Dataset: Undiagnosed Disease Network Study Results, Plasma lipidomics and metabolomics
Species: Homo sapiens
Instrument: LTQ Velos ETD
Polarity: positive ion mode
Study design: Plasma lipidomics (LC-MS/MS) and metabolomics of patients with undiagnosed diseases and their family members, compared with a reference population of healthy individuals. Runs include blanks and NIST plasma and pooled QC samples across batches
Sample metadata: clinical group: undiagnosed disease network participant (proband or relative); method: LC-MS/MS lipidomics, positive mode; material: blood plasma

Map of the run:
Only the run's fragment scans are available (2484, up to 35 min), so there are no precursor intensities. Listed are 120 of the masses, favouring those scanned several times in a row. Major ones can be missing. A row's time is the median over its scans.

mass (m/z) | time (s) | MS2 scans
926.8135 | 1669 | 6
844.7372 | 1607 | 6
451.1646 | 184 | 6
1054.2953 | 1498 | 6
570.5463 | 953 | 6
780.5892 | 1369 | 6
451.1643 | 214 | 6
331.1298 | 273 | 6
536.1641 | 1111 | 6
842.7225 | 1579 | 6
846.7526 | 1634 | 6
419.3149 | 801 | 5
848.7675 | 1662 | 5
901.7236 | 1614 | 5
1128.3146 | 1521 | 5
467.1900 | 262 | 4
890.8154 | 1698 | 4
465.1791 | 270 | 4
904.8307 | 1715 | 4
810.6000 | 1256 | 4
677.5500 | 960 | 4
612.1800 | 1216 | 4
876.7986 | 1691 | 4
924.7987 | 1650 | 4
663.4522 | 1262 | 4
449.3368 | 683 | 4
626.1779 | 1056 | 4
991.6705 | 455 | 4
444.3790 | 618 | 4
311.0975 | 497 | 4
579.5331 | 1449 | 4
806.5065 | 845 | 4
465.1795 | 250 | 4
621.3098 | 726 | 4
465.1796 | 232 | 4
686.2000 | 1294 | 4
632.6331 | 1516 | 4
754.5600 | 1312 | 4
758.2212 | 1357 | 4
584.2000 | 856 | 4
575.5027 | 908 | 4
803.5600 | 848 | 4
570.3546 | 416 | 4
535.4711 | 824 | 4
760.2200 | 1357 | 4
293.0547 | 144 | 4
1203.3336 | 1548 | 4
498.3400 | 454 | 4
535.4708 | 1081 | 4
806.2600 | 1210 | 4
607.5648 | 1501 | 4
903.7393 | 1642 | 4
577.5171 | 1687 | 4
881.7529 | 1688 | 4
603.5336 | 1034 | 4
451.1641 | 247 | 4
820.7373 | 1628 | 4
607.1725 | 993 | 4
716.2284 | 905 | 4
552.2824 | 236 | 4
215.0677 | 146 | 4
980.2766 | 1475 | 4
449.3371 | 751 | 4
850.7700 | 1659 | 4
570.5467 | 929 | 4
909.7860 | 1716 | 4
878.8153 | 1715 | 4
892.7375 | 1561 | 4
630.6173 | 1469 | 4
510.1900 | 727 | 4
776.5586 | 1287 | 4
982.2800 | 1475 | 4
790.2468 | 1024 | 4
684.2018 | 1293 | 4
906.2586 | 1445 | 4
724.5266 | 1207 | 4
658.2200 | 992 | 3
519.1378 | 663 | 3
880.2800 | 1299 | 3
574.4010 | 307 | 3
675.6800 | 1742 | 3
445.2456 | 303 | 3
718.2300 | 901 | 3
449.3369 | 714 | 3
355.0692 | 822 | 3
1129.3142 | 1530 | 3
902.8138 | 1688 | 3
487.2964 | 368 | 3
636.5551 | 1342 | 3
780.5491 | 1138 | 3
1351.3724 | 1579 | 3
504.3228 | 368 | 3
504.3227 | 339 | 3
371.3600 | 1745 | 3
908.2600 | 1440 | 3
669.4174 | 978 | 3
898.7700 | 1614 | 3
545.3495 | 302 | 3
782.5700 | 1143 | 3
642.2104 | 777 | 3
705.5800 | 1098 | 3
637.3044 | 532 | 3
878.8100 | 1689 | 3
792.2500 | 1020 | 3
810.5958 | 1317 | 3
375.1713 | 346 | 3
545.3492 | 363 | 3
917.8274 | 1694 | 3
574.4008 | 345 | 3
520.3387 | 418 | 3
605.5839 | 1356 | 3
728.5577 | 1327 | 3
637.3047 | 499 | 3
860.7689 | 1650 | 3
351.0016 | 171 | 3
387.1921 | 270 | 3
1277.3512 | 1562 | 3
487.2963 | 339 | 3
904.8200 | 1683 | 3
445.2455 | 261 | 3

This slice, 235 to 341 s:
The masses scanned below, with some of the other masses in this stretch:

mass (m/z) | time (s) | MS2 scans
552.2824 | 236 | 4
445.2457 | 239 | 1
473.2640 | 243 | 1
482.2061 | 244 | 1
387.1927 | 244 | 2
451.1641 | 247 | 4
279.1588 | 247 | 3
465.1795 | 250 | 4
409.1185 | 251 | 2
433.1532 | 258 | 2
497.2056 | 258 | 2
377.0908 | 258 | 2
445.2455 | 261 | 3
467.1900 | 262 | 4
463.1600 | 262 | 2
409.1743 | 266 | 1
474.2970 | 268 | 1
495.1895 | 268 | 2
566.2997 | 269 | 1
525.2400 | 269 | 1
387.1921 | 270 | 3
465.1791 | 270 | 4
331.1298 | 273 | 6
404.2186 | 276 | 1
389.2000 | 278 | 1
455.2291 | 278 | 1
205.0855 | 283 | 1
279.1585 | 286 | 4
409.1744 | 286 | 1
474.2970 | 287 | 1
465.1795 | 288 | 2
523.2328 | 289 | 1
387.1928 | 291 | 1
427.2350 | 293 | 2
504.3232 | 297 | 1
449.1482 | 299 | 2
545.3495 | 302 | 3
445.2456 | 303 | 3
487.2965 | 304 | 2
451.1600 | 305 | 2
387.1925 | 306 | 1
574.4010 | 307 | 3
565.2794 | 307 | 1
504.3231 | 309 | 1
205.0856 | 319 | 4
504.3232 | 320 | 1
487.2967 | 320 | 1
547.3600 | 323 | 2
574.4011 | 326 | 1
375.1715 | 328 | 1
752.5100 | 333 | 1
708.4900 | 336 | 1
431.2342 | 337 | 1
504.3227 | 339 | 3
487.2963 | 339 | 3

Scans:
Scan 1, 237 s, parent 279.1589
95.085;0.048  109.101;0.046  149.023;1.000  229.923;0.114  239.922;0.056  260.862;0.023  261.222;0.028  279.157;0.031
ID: [M+H]+ of C16H22O4; a weak lead is Dibutyl phthalate, CCCCOC(=O)c1ccccc1C(=O)OCCCC or something close to it. Likely class: Benzene and substituted derivatives.
Assigned peaks: 95.085 C7H11+ (loss of C9H12O4); 109.101 C8H13+ (loss of C8H10O4); 149.023 C8H5O3+ (loss of C8H18O); 279.157 C16H23O4+ precursor

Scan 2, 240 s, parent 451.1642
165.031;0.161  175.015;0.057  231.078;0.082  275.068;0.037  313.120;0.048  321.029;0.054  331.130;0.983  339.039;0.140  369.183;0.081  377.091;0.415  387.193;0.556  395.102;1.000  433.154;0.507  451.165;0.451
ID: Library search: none. Tentative formulas, best first: C19H33O8P2+, score 0.52. If right, neutral C19H32O8P2, [M+H]+. Assuming C19H33O8P2+: fragment formulas: 433.154 C19H31O7P2+, 395.102 C15H25O8P2+, 377.091 C15H23O7P2+, 369.183 C19H30O5P+, 339.039 C11H17O8P2+, 321.029 C11H15O7P2+, 313.120 C15H22O5P+, 231.078 C10H16O4P+, 175.015 C6H8O4P+, 165.031 C5H10O4P+. Neutral losses: H2O to 433.154, C4H8 to 395.102.

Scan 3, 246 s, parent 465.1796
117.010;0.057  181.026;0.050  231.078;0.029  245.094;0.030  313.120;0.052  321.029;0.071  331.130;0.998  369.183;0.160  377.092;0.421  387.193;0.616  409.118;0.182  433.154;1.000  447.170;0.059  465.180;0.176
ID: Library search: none. Tentative formulas, best first: C20H35O8P2+, score 0.61. If right, neutral C20H34O8P2, [M+H]+. Assuming C20H35O8P2+: assigned ions: 447.170 C20H33O7P2+, 433.154 C19H31O7P2+, 409.118 C16H27O8P2+, 377.092 C15H23O7P2+, 369.183 C19H30O5P+, 321.029 C11H15O7P2+, 313.120 C15H22O5P+, 181.026 C5H10O5P+. Neutral losses: CH4O to 433.154, C4H8 to 409.118.

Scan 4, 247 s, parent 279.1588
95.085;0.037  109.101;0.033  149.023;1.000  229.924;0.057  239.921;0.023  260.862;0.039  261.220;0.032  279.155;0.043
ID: C16H23O4+; most likely C16H22O4 as [M+H]+. No structure assigned.
Assigned peaks: 149.023 C8H5O3+ (loss of C8H18O)

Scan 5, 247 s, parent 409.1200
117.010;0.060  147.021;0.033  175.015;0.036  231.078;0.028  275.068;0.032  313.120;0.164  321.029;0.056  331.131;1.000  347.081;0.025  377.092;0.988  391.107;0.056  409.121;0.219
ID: Likely metal adduct ion.

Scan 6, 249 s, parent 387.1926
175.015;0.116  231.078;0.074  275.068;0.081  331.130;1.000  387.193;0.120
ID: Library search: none. Tentative formulas, best first: C19H32O6P+, score 0.51. Assuming C19H32O6P+: peaks explained: 331.130 C15H24O6P+, 275.068 C11H16O6P+, 231.078 C10H16O4P+, 175.015 C6H8O4P+. Neutral losses: C4H8 to 331.130.

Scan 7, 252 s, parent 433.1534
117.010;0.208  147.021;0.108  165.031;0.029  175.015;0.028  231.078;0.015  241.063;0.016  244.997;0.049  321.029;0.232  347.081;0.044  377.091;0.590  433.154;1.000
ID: Best ion formula, uncertain: C19H31O7P2+.
Possible structures for C19H30O7P2 [M+H]+ (probability): CC(C)(C)c1ccc(OP2(=O)OCC3(COP(=O)(O)C3)CO2)c(C(C)(C)C)c1 (in silico), p=16%; not listed, p=84%
Assigned peaks: 147.021 C5H8O3P+; 165.031 C5H10O4P+; 175.015 C6H8O4P+; 244.997 C5H11O7P2+ (loss of C14H20); 321.029 C11H15O7P2+ (loss of C8H16); 347.081 C14H21O6P2+ (loss of C5H10O); 377.091 C15H23O7P2+ (loss of C4H8); 433.154 C19H31O7P2+ precursor

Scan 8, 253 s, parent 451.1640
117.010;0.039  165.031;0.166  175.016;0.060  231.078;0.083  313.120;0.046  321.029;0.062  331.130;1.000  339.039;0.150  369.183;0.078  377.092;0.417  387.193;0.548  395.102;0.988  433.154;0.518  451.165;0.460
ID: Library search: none. Tentative formulas, best first: C19H33O8P2+, score 0.53. If right, neutral C19H32O8P2, [M+H]+. Assuming C19H33O8P2+: assigned product ions: 433.154 C19H31O7P2+, 395.102 C15H25O8P2+, 377.092 C15H23O7P2+, 369.183 C19H30O5P+, 339.039 C11H17O8P2+, 321.029 C11H15O7P2+, 313.120 C15H22O5P+, 231.078 C10H16O4P+, 175.016 C6H8O4P+, 165.031 C5H10O4P+. Neutral losses: H2O to 433.154, C4H8 to 395.102.

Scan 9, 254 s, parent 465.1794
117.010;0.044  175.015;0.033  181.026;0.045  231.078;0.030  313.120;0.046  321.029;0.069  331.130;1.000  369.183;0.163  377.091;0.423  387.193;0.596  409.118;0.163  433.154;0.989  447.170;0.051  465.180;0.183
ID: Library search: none. Tentative formulas, best first: C20H35O8P2+, score 0.66. If right, neutral C20H34O8P2, [M+H]+. Assuming C20H35O8P2+: assigned product ions: 447.170 C20H33O7P2+, 433.154 C19H31O7P2+, 409.118 C16H27O8P2+, 377.091 C15H23O7P2+, 369.183 C19H30O5P+, 321.029 C11H15O7P2+, 313.120 C15H22O5P+, 181.026 C5H10O5P+. Neutral losses: CH4O to 433.154, C4H8 to 409.118.

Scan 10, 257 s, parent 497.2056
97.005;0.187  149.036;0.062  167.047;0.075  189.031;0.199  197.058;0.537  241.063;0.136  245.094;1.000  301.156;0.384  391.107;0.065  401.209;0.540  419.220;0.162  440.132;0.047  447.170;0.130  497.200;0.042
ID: Best ion formula, uncertain: C21H39O9P2+.
Assigned peaks: 97.005 CH6O3P+; 149.036 C5H10O3P+; 167.047 C5H12O4P+; 189.031 C7H10O4P+; 197.058 C6H14O5P+; 241.063 C11H14O4P+; 245.094 C11H18O4P+; 301.156 C15H26O4P+ (loss of C6H13O5P); 401.209 C20H34O6P+ (loss of CH5O3P); 447.170 C20H33O7P2+

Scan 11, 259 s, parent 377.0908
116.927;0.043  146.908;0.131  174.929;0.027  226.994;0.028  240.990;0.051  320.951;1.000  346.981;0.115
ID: Reads as calcium adduct ion (CaC17H21O7+). This scan alone may not settle the call.

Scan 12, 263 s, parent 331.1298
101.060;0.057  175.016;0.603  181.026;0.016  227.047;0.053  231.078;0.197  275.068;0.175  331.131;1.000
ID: Best ion formula, uncertain: C15H24O6P+.
Possible structures for C15H23O6P [M+H]+ (probability): CCCCOP(=O)(OCC1(CO)COC1)Oc1ccccc1 (in silico), p=15%; not listed, p=85%
Assigned peaks: 101.060 C5H9O2+; 175.016 C6H8O4P+ (loss of C9H16O2); 227.047 C10H12O4P+ (loss of C5H12O2); 231.078 C10H16O4P+ (loss of C5H8O2); 275.068 C11H16O6P+ (loss of C4H8); 331.131 C15H24O6P+ precursor

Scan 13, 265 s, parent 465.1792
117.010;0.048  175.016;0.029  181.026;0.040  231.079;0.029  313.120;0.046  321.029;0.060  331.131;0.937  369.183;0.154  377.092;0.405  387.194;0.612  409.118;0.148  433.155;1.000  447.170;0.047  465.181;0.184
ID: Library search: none. Tentative formulas, best first: C20H35O8P2+, score 0.65. If right, neutral C20H34O8P2, [M+H]+. Assuming C20H35O8P2+: fragments: 447.170 C20H33O7P2+, 433.155 C19H31O7P2+, 409.118 C16H27O8P2+, 377.092 C15H23O7P2+, 369.183 C19H30O5P+, 321.029 C11H15O7P2+, 313.120 C15H22O5P+. Neutral losses: CH4O to 433.155, C4H8 to 409.118.

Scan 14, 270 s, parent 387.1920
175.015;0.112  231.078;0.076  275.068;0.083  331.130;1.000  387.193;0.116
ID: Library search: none. Tentative formulas, best first: C19H32O6P+, score 0.57; C24H28NaO3+, score 0.09. Assuming C19H32O6P+: peaks explained: 331.130 C15H24O6P+, 275.068 C11H16O6P+, 231.078 C10H16O4P+, 175.015 C6H8O4P+. Neutral losses: C4H8 to 331.130.

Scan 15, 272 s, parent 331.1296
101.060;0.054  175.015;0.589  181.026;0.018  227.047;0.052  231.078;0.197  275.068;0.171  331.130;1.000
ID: Best ion formula, uncertain: C15H24O6P+.
Possible structures for C15H23O6P [M+H]+ (probability): CCCCOP(=O)(OCC1(CO)COC1)Oc1ccccc1 (in silico), p=15%; not listed, p=85%
Assigned peaks: 101.060 C5H9O2+; 175.015 C6H8O4P+ (loss of C9H16O2); 227.047 C10H12O4P+ (loss of C5H12O2); 231.078 C10H16O4P+ (loss of C5H8O2); 275.068 C11H16O6P+ (loss of C4H8); 331.130 C15H24O6P+ precursor

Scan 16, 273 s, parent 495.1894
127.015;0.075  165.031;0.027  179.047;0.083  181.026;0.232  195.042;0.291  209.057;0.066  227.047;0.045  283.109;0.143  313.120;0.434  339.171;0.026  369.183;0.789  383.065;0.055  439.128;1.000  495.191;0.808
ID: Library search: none. Tentative formulas, best first: C21H37O9P2+, score 0.83. If right, neutral C21H36O9P2, [M+H]+. Assuming C21H37O9P2+: assigned product ions: 439.128 C17H29O9P2+, 383.065 C13H21O9P2+, 369.183 C19H30O5P+, 313.120 C15H22O5P+, 283.109 C14H20O4P+, 227.047 C10H12O4P+, 209.057 C7H14O5P+, 195.042 C6H12O5P+, 181.026 C5H10O5P+, 179.047 C6H12O4P+, 127.015 C2H8O4P+. Neutral losses: C4H8 to 439.128.

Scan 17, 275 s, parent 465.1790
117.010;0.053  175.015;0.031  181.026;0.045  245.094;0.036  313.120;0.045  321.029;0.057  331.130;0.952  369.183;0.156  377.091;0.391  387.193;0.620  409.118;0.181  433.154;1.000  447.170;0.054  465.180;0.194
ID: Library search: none. Tentative formulas, best first: C20H35O8P2+, score 0.66. If right, neutral C20H34O8P2, [M+H]+. Assuming C20H35O8P2+: assigned ions: 447.170 C20H33O7P2+, 433.154 C19H31O7P2+, 409.118 C16H27O8P2+, 377.091 C15H23O7P2+, 369.183 C19H30O5P+, 321.029 C11H15O7P2+, 313.120 C15H22O5P+, 181.026 C5H10O5P+. Neutral losses: CH4O to 433.154, C4H8 to 409.118.

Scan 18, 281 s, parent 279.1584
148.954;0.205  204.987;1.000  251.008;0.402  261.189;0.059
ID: Best ion formula, uncertain: C16H23O4+. Much of the strong signal is not assigned to this ion.

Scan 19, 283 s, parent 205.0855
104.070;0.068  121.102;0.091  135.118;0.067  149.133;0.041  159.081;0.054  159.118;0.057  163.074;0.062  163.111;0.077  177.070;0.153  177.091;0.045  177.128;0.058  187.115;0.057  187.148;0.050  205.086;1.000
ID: Best ion formula, uncertain: C12H13O3+.

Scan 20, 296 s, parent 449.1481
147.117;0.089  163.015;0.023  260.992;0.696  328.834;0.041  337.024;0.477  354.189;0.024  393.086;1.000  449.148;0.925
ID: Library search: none. Tentative formulas, best first: C19H31O8P2+, score 0.45. Neutral losses: C4H8 to 393.086. Fragments with one fitting formula: 147.117 C11H15+.

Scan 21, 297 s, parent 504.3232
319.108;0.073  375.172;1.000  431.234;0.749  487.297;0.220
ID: Best ion formula, uncertain: C29H47NO4P+.
Possible structures for C29H43O4P [M+NH4]+ (probability): CC(C)(C)c1cc2c(c(C(C)(C)C)c1)OP(=O)(O)Oc1c(cc(C(C)(C)C)cc1C(C)(C)C)C2, p=47%; not listed, p=53%
Assigned peaks: 319.108 C17H20O4P+ (loss of C12H27N); 375.172 C21H28O4P+ (loss of C8H19N); 431.234 C25H36O4P+ (loss of C4H11N); 487.297 C29H44O4P+ (loss of NH3)

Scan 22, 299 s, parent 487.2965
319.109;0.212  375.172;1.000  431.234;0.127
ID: Tentatively CC(C)(C)c1cc2c(c(C(C)(C)C)c1)OP(=O)(O)Oc1c(cc(C(C)(C)C)cc1C(C)(C)C)C2 (C29H43O4P, [M+H]+). Likely class: Organic phosphoric acids and derivatives.
Possible structures for C29H43O4P [M+H]+ (probability): CC(C)(C)c1cc2c(c(C(C)(C)C)c1)OP(=O)(O)Oc1c(cc(C(C)(C)C)cc1C(C)(C)C)C2, p=54%; CC(C)(C)c1ccc2c(C(C)(C)C)c1Cc1c(C(C)(C)C)ccc(c1C(C)(C)C)OP(=O)(O)O2, p=4%; COP1(=O)Oc2c(cc(C(C)(C)C)cc2C(C)(C)C)-c2cc(C(C)(C)C)cc(C(C)(C)C)c2O1, p=4%; CC(C)(C)c1cc2c(c(C(C)(C)C)c1)Cc1c(cc(C(C)(C)C)cc1C(C)(C)C)OP(=O)(O)O2, p=4%; not listed, p=34%
Assigned peaks: 319.109 C17H20O4P+ (loss of C12H24); 375.172 C21H28O4P+ (loss of C8H16); 431.234 C25H36O4P+ (loss of C4H8)

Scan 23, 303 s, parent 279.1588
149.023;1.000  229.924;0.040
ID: C16H23O4+; most likely C16H22O4 as [M+H]+. No structure assigned. Likely class: Benzene and substituted derivatives.
Assigned peaks: 149.023 C8H5O3+ (loss of C8H18O)

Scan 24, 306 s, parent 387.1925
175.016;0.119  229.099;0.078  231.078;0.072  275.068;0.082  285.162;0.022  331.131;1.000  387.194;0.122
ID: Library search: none. Tentative formulas, best first: C19H32O6P+, score 0.52. Assuming C19H32O6P+: fragment formulas: 331.131 C15H24O6P+, 275.068 C11H16O6P+, 231.078 C10H16O4P+, 229.099 C11H18O3P+, 175.016 C6H8O4P+. Neutral losses: C4H8 to 331.131.

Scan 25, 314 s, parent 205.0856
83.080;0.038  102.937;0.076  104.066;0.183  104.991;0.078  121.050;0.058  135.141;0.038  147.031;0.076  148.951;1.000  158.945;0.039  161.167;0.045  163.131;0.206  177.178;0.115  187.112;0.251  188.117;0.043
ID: Best ion formula, uncertain: C12H13O3+. This scan alone may not settle the call. Much of the strong signal is not assigned to this ion.

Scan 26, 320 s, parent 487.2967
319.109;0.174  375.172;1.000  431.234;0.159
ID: Tentatively CC(C)(C)c1cc2c(c(C(C)(C)C)c1)OP(=O)(O)Oc1c(cc(C(C)(C)C)cc1C(C)(C)C)C2 (C29H43O4P, [M+H]+).
Possible structures for C29H43O4P [M+H]+ (probability): CC(C)(C)c1cc2c(c(C(C)(C)C)c1)OP(=O)(O)Oc1c(cc(C(C)(C)C)cc1C(C)(C)C)C2, p=54%; CC(C)(C)c1ccc2c(C(C)(C)C)c1Cc1c(C(C)(C)C)ccc(c1C(C)(C)C)OP(=O)(O)O2, p=4%; COP1(=O)Oc2c(cc(C(C)(C)C)cc2C(C)(C)C)-c2cc(C(C)(C)C)cc(C(C)(C)C)c2O1, p=4%; CC(C)(C)c1cc2c(c(C(C)(C)C)c1)Cc1c(cc(C(C)(C)C)cc1C(C)(C)C)OP(=O)(O)O2, p=4%; not listed, p=34%
Assigned peaks: 319.109 C17H20O4P+ (loss of C12H24); 375.172 C21H28O4P+ (loss of C8H16); 431.234 C25H36O4P+ (loss of C4H8)

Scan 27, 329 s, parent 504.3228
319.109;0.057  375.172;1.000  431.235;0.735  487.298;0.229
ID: Best ion formula, uncertain: C29H47NO4P+.
Possible structures for C29H43O4P [M+NH4]+ (probability): CC(C)(C)c1cc2c(c(C(C)(C)C)c1)OP(=O)(O)Oc1c(cc(C(C)(C)C)cc1C(C)(C)C)C2, p=47%; not listed, p=53%
Assigned peaks: 319.109 C17H20O4P+ (loss of C12H27N); 375.172 C21H28O4P+ (loss of C8H19N); 431.235 C25H36O4P+ (loss of C4H11N); 487.298 C29H44O4P+ (loss of NH3)

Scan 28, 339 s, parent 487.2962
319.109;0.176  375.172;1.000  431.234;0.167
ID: Tentatively CC(C)(C)c1cc2c(c(C(C)(C)C)c1)OP(=O)(O)Oc1c(cc(C(C)(C)C)cc1C(C)(C)C)C2 (C29H43O4P, [M+H]+). Likely class: Organic phosphoric acids and derivatives.
Possible structures for C29H43O4P [M+H]+ (probability): CC(C)(C)c1cc2c(c(C(C)(C)C)c1)OP(=O)(O)Oc1c(cc(C(C)(C)C)cc1C(C)(C)C)C2, p=54%; CC(C)(C)c1ccc2c(C(C)(C)C)c1Cc1c(C(C)(C)C)ccc(c1C(C)(C)C)OP(=O)(O)O2, p=4%; COP1(=O)Oc2c(cc(C(C)(C)C)cc2C(C)(C)C)-c2cc(C(C)(C)C)cc(C(C)(C)C)c2O1, p=4%; CC(C)(C)c1cc2c(c(C(C)(C)C)c1)Cc1c(cc(C(C)(C)C)cc1C(C)(C)C)OP(=O)(O)O2, p=4%; not listed, p=34%
Assigned peaks: 319.109 C17H20O4P+ (loss of C12H24); 375.172 C21H28O4P+ (loss of C8H16); 431.234 C25H36O4P+ (loss of C4H8)

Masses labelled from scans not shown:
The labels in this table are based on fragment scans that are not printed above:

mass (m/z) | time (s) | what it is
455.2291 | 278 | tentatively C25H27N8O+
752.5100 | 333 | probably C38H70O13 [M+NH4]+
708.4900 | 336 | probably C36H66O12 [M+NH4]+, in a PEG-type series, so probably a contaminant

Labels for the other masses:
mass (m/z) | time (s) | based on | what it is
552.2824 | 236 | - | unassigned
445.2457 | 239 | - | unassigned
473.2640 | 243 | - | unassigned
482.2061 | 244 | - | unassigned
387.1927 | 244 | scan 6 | unassigned
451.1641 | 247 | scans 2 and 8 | unassigned
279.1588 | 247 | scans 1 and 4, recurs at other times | tentatively Dibutyl phthalate or an isomer, C16H22O4 [M+H]+, usually a lab contaminant (perhaps background, or a peak's tail)
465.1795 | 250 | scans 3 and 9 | unassigned
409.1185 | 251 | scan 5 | probably a metal adduct ion
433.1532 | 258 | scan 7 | tentatively C19H31O7P2+
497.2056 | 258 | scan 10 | tentatively C21H39O9P2+
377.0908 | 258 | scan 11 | probably a calcium adduct ion
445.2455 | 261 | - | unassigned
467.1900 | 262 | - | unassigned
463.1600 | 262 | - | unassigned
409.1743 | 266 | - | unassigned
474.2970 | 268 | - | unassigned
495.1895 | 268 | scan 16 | unassigned
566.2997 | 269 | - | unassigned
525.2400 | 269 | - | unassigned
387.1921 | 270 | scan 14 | unassigned
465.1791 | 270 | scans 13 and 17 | unassigned
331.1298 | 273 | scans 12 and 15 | tentatively C15H24O6P+
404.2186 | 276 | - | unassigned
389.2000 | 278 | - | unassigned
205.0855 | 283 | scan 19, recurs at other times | tentatively C12H13O3+ (perhaps background, or a peak's tail)
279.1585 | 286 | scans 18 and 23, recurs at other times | probably C16H22O4 [M+H]+ (perhaps background, or a peak's tail)
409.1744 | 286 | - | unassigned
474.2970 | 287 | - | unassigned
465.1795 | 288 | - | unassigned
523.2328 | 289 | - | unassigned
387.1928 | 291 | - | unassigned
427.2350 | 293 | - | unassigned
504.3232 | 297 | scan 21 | tentatively C29H47NO4P+
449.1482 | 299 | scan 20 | unassigned
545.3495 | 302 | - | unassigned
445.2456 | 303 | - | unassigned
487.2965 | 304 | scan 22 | tentatively CC(C)(C)c1cc2c(c(C(C)(C)C)c1)OP(=O)(O)Oc1c(cc(C(C)(C)C)cc1C(C)(C)C)C2, C29H43O4P [M+H]+, usually a lab contaminant
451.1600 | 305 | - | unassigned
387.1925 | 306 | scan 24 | unassigned
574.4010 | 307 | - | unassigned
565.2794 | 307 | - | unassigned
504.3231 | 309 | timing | probably [M+NH4]+ of the molecule that gives 487.2965 (C29H43O4P), usually a lab contaminant
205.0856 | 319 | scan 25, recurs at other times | tentatively C12H13O3+ (the spectrum may be mixed) (perhaps background, or a peak's tail)
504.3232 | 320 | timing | probably [M+NH4]+ of the molecule that gives 487.2967 (C29H43O4P), usually a lab contaminant
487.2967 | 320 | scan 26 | tentatively CC(C)(C)c1cc2c(c(C(C)(C)C)c1)OP(=O)(O)Oc1c(cc(C(C)(C)C)cc1C(C)(C)C)C2, C29H43O4P [M+H]+, usually a lab contaminant
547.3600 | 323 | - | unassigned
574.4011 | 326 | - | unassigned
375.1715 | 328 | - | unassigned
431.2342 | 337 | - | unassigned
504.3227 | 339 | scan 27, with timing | probably [M+NH4]+ of the molecule that gives 487.2963 (C29H43O4P), usually a lab contaminant
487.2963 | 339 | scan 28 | tentatively CC(C)(C)c1cc2c(c(C(C)(C)C)c1)OP(=O)(O)Oc1c(cc(C(C)(C)C)cc1C(C)(C)C)C2, C29H43O4P [M+H]+, usually a lab contaminant

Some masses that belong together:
- At 304 s, 2 masses probably come from one molecule, tentatively CC(C)(C)c1cc2c(c(C(C)(C)C)c1)OP(=O)(O)Oc1c(cc(C(C)(C)C)cc1C(C)(C)C)C2 (C29H43O4P), usually a lab contaminant: 487.2965 [M+H]+ and 504.3231 [M+NH4]+.
- At 320 s, 2 masses probably come from one molecule, tentatively CC(C)(C)c1cc2c(c(C(C)(C)C)c1)OP(=O)(O)Oc1c(cc(C(C)(C)C)cc1C(C)(C)C)C2 (C29H43O4P), usually a lab contaminant: 487.2967 [M+H]+ and 504.3232 [M+NH4]+.
- At 339 s, 2 masses probably come from one molecule, tentatively CC(C)(C)c1cc2c(c(C(C)(C)C)c1)OP(=O)(O)Oc1c(cc(C(C)(C)C)cc1C(C)(C)C)C2 (C29H43O4P), usually a lab contaminant: 487.2963 [M+H]+ and 504.3227 [M+NH4]+.